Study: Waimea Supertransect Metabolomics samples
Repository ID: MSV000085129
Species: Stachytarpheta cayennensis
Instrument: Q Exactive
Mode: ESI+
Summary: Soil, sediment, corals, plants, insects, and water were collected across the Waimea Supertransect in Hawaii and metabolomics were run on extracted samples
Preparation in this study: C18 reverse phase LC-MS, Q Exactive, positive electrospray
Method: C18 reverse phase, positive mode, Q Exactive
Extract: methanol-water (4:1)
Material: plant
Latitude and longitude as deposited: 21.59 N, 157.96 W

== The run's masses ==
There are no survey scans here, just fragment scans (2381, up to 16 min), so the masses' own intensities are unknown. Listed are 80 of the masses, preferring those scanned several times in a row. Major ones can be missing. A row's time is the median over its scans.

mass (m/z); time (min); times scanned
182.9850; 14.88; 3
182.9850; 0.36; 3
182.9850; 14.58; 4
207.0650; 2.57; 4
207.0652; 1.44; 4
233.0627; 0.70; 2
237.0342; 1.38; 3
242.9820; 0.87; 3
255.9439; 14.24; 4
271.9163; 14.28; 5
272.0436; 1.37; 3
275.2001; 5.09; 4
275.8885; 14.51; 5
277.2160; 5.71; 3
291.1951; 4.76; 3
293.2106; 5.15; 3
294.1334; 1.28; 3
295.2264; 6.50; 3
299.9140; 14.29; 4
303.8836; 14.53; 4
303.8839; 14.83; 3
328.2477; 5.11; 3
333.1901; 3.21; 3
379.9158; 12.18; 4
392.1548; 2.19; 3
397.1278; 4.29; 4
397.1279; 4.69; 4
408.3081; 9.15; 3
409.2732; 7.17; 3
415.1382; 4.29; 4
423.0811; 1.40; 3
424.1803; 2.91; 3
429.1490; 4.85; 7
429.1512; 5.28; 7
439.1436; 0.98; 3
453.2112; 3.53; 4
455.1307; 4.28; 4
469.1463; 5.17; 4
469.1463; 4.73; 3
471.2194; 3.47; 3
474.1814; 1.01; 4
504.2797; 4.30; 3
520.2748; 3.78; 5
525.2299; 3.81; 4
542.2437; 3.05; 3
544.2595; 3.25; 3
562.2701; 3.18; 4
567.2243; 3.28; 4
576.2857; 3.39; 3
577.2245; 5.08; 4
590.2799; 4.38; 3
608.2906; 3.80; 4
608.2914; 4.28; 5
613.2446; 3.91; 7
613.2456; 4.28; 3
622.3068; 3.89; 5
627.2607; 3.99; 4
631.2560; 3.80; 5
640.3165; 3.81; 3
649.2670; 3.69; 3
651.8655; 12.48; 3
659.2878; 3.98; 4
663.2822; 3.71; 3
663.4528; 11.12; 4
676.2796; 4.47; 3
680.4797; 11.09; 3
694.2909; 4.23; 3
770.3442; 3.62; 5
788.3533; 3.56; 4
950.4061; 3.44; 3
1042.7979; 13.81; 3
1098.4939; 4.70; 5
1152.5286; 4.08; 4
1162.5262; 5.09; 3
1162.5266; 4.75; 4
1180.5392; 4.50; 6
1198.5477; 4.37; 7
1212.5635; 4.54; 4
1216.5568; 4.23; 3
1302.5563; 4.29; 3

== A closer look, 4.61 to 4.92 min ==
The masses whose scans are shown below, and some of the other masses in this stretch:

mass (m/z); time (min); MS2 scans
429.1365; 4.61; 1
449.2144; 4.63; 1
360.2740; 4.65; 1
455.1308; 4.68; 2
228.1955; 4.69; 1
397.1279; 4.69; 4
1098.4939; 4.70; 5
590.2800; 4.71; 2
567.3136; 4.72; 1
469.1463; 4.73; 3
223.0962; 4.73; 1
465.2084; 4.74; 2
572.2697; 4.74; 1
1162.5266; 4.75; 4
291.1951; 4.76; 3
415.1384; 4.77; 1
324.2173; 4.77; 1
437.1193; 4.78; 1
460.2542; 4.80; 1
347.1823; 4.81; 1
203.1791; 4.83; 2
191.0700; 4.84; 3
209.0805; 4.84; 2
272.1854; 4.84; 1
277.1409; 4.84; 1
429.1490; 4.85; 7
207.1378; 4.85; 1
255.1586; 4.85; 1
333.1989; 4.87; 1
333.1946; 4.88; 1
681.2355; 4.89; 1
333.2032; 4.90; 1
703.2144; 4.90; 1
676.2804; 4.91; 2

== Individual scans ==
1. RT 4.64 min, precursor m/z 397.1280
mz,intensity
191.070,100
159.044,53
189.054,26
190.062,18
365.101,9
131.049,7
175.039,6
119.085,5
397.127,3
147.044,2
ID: Composition C22H21O7+; not identified further. Confidence 0.99.
Peaks: 119.085 C9H11+; 131.049 C9H7O+; 159.044 C10H7O2+; 175.039 C10H7O3+; 189.054 C11H9O3+; 190.062 C11H10O3+•; 191.070 C11H11O3+; 397.127 C22H21O7+ precursor

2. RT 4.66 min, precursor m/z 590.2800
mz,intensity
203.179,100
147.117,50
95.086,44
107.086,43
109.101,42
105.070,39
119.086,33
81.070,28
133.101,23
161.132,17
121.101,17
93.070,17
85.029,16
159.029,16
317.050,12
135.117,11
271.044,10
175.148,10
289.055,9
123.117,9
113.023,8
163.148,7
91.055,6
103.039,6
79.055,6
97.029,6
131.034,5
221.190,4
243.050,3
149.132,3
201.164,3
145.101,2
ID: C27H44NO13+; most likely C27H40O13 as [M+NH4]+. No structure assigned. Confidence 0.97.
Peaks: 79.055 C6H7+; 81.070 C6H9+; 85.029 C4H5O2+; 91.055 C7H7+; 93.070 C7H9+; 95.086 C7H11+; 97.029 C5H5O2+; 103.039 C4H7O3+; 105.070 C8H9+; 107.086 C8H11+; 109.101 C8H13+; 113.023 C5H5O3+; 119.086 C9H11+; 121.101 C9H13+; 123.117 C9H15+; 131.034 C5H7O4+; 133.101 C10H13+; 135.117 C10H15+; 147.117 C11H15+; 159.029 C6H7O5+; 161.132 C12H17+; 163.148 C12H19+; 175.148 C13H19+; 203.179 C15H23+; 221.190 C15H25O+; 271.044 C11H11O8+; 289.055 C11H13O9+

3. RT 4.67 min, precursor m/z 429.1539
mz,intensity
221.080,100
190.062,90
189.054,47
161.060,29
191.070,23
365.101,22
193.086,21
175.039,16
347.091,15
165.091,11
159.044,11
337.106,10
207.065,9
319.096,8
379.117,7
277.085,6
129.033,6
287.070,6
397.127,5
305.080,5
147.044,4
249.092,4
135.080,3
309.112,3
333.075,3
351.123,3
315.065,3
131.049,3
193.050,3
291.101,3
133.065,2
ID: C23H25O8+; most likely C23H24O8 as [M+H]+. No structure assigned. Confidence 0.85.
Ranked candidates for C23H24O8 [M+H]+: 0.18 COC(=O)C=Cc1ccc(OCOc2ccc(C=CC(=O)OC)cc2OC)c(OC)c1; 0.07 COC(=O)C=Cc1cc(OC)c2c(c1)C(C(=O)OC)C(c1ccc(OC)c(OC)c1)O2; 0.75 none of these
Peaks: 129.033 C9H5O+; 159.044 C10H7O2+; 161.060 C10H9O2+; 165.091 C10H13O2+; 175.039 C10H7O3+; 189.054 C11H9O3+; 190.062 C11H10O3+•; 191.070 C11H11O3+; 193.086 C11H13O3+; 207.065 C11H11O4+; 221.080 C12H13O4+; 277.085 C18H13O3+; 337.106 C20H17O5+ loss of C3H8O3; 347.091 C21H15O5+; 365.101 C21H17O6+; 397.127 C22H21O7+ loss of CH4O

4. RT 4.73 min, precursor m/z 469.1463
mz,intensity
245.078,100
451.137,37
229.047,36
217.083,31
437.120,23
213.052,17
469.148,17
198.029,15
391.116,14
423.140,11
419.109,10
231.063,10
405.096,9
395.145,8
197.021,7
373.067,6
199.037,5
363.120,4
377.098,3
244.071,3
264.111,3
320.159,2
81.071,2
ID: Composition C23H26NaO9+; not identified further. Another ion of the same compound would help confirm this. Confidence 0.91.
Peaks: 197.021 C10H6NaO3+; 198.029 C10H7NaO3+•; 199.037 C10H8NaO3+; 213.052 C11H10NaO3+; 217.083 C11H14NaO3+; 229.047 C11H10NaO4+; 231.063 C11H12NaO4+; 245.078 C12H14NaO4+; 391.116 C21H20NaO6+ loss of C2H6O3; 437.120 C22H22NaO8+ loss of CH4O; 451.137 C23H24NaO8+ loss of H2O; 469.148 C23H26NaO9+ precursor

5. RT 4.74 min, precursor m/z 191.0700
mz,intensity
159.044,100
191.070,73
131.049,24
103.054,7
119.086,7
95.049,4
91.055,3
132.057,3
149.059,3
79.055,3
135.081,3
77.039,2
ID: Composition C11H11O3+; not identified further. Confidence 1.00.
Peaks: 95.049 C6H7O+ loss of C5H4O2; 103.054 C8H7+ loss of C3H4O3; 119.086 C9H11+ loss of C2O3; 131.049 C9H7O+ loss of C2H4O2; 159.044 C10H7O2+ loss of CH4O; 191.070 C11H11O3+ precursor

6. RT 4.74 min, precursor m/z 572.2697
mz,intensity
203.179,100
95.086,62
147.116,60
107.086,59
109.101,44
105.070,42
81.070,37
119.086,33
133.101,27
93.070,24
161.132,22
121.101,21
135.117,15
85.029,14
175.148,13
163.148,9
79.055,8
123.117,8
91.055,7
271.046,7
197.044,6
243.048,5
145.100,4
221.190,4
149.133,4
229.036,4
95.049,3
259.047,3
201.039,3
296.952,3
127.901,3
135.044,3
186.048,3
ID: C27H42NO12+; most likely C27H38O12 as [M+NH4]+. No structure assigned. Confidence 0.96.
Peaks: 79.055 C6H7+; 81.070 C6H9+; 85.029 C4H5O2+; 91.055 C7H7+; 93.070 C7H9+; 95.086 C7H11+; 105.070 C8H9+; 107.086 C8H11+; 109.101 C8H13+; 119.086 C9H11+; 121.101 C9H13+; 123.117 C9H15+; 133.101 C10H13+; 135.117 C10H15+; 145.100 C11H13+; 147.116 C11H15+; 161.132 C12H17+; 163.148 C12H19+; 175.148 C13H19+; 197.044 C9H9O5+; 203.179 C15H23+; 271.046 C11H11O8+

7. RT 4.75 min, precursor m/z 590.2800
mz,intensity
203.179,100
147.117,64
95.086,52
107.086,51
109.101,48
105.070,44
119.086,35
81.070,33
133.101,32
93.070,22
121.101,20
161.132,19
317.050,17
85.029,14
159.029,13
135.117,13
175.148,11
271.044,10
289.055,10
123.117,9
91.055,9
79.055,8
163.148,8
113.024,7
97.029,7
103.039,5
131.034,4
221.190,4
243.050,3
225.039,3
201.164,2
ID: C27H44NO13+; most likely C27H40O13 as [M+NH4]+. No structure assigned. Confidence 0.97.
Peaks: 79.055 C6H7+; 81.070 C6H9+; 85.029 C4H5O2+; 91.055 C7H7+; 93.070 C7H9+; 95.086 C7H11+; 97.029 C5H5O2+; 103.039 C4H7O3+; 105.070 C8H9+; 107.086 C8H11+; 109.101 C8H13+; 113.024 C5H5O3+; 119.086 C9H11+; 121.101 C9H13+; 123.117 C9H15+; 131.034 C5H7O4+; 133.101 C10H13+; 135.117 C10H15+; 147.117 C11H15+; 159.029 C6H7O5+; 161.132 C12H17+; 163.148 C12H19+; 175.148 C13H19+; 203.179 C15H23+; 271.044 C11H11O8+; 317.050 C12H13O10+

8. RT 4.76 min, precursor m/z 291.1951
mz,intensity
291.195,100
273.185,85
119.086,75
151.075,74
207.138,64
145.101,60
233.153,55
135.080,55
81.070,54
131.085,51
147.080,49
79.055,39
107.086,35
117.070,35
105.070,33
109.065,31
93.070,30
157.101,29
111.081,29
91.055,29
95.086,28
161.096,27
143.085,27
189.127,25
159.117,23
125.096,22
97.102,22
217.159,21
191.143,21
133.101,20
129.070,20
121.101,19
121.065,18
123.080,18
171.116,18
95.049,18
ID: Composition C18H27O3+; not identified further. Confidence 1.00.
Peaks: 79.055 C6H7+; 81.070 C6H9+; 91.055 C7H7+; 93.070 C7H9+; 95.049 C6H7O+; 95.086 C7H11+; 97.102 C7H13+; 105.070 C8H9+; 107.086 C8H11+; 109.065 C7H9O+; 111.081 C7H11O+; 117.070 C9H9+; 119.086 C9H11+; 121.065 C8H9O+; 121.101 C9H13+; 123.080 C8H11O+; 125.096 C8H13O+; 129.070 C10H9+; 131.085 C10H11+; 133.101 C10H13+; 135.080 C9H11O+; 143.085 C11H11+; 145.101 C11H13+; 147.080 C10H11O+; 151.075 C9H11O2+; 157.101 C12H13+; 159.117 C12H15+; 161.096 C11H13O+; 189.127 C13H17O+; 191.143 C13H19O+; 207.138 C13H19O2+ loss of C5H8O; 217.159 C15H21O+ loss of C3H6O2; 233.153 C15H21O2+ loss of C3H6O; 273.185 C18H25O2+ loss of H2O; 291.195 C18H27O3+ precursor

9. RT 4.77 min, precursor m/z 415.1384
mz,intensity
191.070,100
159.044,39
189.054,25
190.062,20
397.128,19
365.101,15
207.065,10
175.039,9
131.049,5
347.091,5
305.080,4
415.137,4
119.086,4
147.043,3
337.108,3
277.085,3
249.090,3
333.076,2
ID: Composition C22H23O8+; not identified further. Confidence 1.00.
Peaks: 131.049 C9H7O+; 159.044 C10H7O2+; 175.039 C10H7O3+; 189.054 C11H9O3+; 190.062 C11H10O3+•; 191.070 C11H11O3+; 207.065 C11H11O4+; 347.091 C21H15O5+; 365.101 C21H17O6+; 397.128 C22H21O7+ loss of H2O; 415.137 C22H23O8+ precursor

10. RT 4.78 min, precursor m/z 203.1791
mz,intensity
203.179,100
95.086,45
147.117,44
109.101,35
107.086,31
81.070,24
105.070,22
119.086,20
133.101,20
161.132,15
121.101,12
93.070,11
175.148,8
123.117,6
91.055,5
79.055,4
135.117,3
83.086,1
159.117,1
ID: Composition C15H23+; not identified further. Confidence 1.00.
Peaks: 79.055 C6H7+; 81.070 C6H9+; 91.055 C7H7+; 93.070 C7H9+; 95.086 C7H11+; 105.070 C8H9+ loss of C7H14; 107.086 C8H11+ loss of C7H12; 109.101 C8H13+ loss of C7H10; 119.086 C9H11+ loss of C6H12; 121.101 C9H13+ loss of C6H10; 123.117 C9H15+ loss of C6H8; 133.101 C10H13+ loss of C5H10; 135.117 C10H15+ loss of C5H8; 147.117 C11H15+ loss of C4H8; 161.132 C12H17+ loss of C3H6; 175.148 C13H19+ loss of C2H4; 203.179 C15H23+ precursor

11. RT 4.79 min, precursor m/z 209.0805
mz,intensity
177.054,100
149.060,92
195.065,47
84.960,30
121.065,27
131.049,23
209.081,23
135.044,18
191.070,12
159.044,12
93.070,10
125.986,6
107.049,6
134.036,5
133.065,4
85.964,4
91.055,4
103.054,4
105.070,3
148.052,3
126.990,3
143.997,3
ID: Composition C11H13O4+; not identified further. Confidence 1.00.
Peaks: 93.070 C7H9+; 107.049 C7H7O+; 121.065 C8H9O+ loss of C3H4O3; 131.049 C9H7O+ loss of C2H6O3; 133.065 C9H9O+ loss of C2H4O3; 135.044 C8H7O2+ loss of C3H6O2; 149.060 C9H9O2+ loss of C2H4O2; 159.044 C10H7O2+; 177.054 C10H9O3+ loss of CH4O; 191.070 C11H11O3+ loss of H2O; 195.065 C10H11O4+ loss of CH2; 209.081 C11H13O4+ precursor

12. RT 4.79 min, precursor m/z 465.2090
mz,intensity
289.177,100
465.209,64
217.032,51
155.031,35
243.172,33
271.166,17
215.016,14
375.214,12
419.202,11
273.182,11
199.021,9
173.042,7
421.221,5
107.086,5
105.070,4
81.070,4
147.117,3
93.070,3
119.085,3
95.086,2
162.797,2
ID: C22H34NaO9+; most likely C22H34O9 as [M+Na]+. No structure assigned. Confidence 0.99.
Peaks: 105.070 C8H9+; 107.086 C8H11+; 155.031 C5H8NaO4+; 173.042 C5H10NaO5+; 199.021 C6H8NaO6+; 215.016 C6H8NaO7+; 217.032 C6H10NaO7+; 243.172 C15H24NaO+; 271.166 C16H24NaO2+; 273.182 C16H26NaO2+; 289.177 C16H26NaO3+; 375.214 C20H32NaO5+ loss of C2H2O4; 421.221 C21H34NaO7+ loss of CO2; 465.209 C22H34NaO9+ precursor

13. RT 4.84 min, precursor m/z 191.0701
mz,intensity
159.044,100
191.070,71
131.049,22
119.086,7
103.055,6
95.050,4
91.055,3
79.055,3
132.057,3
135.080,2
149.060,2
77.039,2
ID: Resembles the [M+H-H2O]+ spectrum of Sinapyl alcohol (COc1cc(C=CCO)cc(OC)c1O, m/z 193.0859); the precursor differs by -H2. Ion formula C11H11O3+. Treat the relationship as a lead only.
Peaks: 77.039 C6H5+; 79.055 C6H7+; 91.055 C7H7+; 95.050 C6H7O+ loss of C5H4O2; 103.055 C8H7+ loss of C3H4O3; 119.086 C9H11+ loss of C2O3; 131.049 C9H7O+ loss of C2H4O2; 135.080 C9H11O+ loss of C2O2; 149.060 C9H9O2+ loss of C2H2O; 159.044 C10H7O2+ loss of CH4O; 191.070 C11H11O3+ precursor

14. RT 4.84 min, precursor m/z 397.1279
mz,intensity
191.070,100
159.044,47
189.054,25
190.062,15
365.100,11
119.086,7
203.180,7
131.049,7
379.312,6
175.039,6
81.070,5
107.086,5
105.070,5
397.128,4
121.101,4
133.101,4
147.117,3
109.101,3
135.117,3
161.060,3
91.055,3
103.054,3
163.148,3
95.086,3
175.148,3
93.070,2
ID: Composition C22H21O7+; not identified further. Confidence 0.99.
Peaks: 81.070 C6H9+; 105.070 C8H9+; 107.086 C8H11+; 119.086 C9H11+; 131.049 C9H7O+; 159.044 C10H7O2+; 175.039 C10H7O3+; 189.054 C11H9O3+; 190.062 C11H10O3+•; 191.070 C11H11O3+; 397.128 C22H21O7+ precursor

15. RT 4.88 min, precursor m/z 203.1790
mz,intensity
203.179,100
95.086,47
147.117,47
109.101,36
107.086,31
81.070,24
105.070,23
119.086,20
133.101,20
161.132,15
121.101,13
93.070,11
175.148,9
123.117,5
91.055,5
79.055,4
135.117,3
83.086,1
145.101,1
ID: Composition C15H23+; not identified further. Confidence 1.00.
Peaks: 79.055 C6H7+; 81.070 C6H9+; 91.055 C7H7+; 93.070 C7H9+; 95.086 C7H11+; 105.070 C8H9+ loss of C7H14; 107.086 C8H11+ loss of C7H12; 109.101 C8H13+ loss of C7H10; 119.086 C9H11+ loss of C6H12; 121.101 C9H13+ loss of C6H10; 123.117 C9H15+ loss of C6H8; 133.101 C10H13+ loss of C5H10; 135.117 C10H15+ loss of C5H8; 147.117 C11H15+ loss of C4H8; 161.132 C12H17+ loss of C3H6; 175.148 C13H19+ loss of C2H4; 203.179 C15H23+ precursor

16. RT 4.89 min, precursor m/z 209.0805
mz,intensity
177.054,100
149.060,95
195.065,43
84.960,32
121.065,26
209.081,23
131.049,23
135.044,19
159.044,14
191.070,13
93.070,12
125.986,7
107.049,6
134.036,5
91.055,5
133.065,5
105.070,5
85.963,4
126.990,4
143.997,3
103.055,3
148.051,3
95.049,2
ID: Composition C11H13O4+; not identified further. Confidence 1.00.
Peaks: 91.055 C7H7+; 93.070 C7H9+; 105.070 C8H9+; 107.049 C7H7O+; 121.065 C8H9O+ loss of C3H4O3; 131.049 C9H7O+ loss of C2H6O3; 133.065 C9H9O+ loss of C2H4O3; 135.044 C8H7O2+ loss of C3H6O2; 149.060 C9H9O2+ loss of C2H4O2; 159.044 C10H7O2+; 177.054 C10H9O3+ loss of CH4O; 191.070 C11H11O3+ loss of H2O; 195.065 C10H11O4+ loss of CH2; 209.081 C11H13O4+ precursor

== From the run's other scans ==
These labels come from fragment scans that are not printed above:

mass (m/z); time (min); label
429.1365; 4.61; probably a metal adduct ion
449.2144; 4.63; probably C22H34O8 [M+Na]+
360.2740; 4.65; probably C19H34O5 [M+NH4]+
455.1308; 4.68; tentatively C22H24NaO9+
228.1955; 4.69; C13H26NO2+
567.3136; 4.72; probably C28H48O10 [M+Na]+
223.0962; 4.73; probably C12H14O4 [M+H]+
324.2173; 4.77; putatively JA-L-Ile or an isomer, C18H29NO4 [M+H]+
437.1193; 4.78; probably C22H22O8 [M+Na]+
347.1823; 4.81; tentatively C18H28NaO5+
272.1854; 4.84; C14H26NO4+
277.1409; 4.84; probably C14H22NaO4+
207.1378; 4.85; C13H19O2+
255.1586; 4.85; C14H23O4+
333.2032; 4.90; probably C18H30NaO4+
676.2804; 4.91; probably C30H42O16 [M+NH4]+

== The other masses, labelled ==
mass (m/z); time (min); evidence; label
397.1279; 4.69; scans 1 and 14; C22H21O7+
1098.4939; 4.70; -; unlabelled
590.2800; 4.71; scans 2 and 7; probably C27H40O13 [M+NH4]+
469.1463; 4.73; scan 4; probably C23H26NaO9+
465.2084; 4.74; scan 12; probably C22H34O9 [M+Na]+
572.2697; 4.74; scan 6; probably C27H38O12 [M+NH4]+
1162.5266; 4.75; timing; probably [2M+NH4]+ of the molecule that gives 590.2800 (C27H40O13)
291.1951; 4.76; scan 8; C18H27O3+
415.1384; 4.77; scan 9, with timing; probably [M+H]+ of the molecule that gives 437.1193 (C22H22O8)
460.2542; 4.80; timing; probably [M+NH4]+ of the molecule that gives 465.2084 (C22H34O9)
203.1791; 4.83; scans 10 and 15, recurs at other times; C15H23+ (perhaps background, or a peak's tail)
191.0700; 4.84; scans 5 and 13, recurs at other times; C11H11O3+ (perhaps background, or a peak's tail)
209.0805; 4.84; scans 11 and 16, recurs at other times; C11H13O4+ (perhaps background, or a peak's tail)
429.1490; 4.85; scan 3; probably C23H24O8 [M+H]+
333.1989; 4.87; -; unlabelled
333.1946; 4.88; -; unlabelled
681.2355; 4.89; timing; probably [M+Na]+ of the molecule that gives 676.2804 (C30H42O16)
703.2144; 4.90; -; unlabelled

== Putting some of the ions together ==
- At 4.71 min, 2 masses probably come from one molecule, C27H40O13: 590.2800 [M+NH4]+ and 1162.5266 [2M+NH4]+.
- At 4.74 min, 2 masses probably come from one molecule, C22H34O9: 465.2084 [M+Na]+ and 460.2542 [M+NH4]+.
- At 4.78 min, 2 masses probably come from one molecule, C22H22O8: 437.1193 [M+Na]+ and 415.1384 [M+H]+.
- At 4.91 min, 2 masses probably come from one molecule, C30H42O16: 676.2804 [M+NH4]+ and 681.2355 [M+Na]+.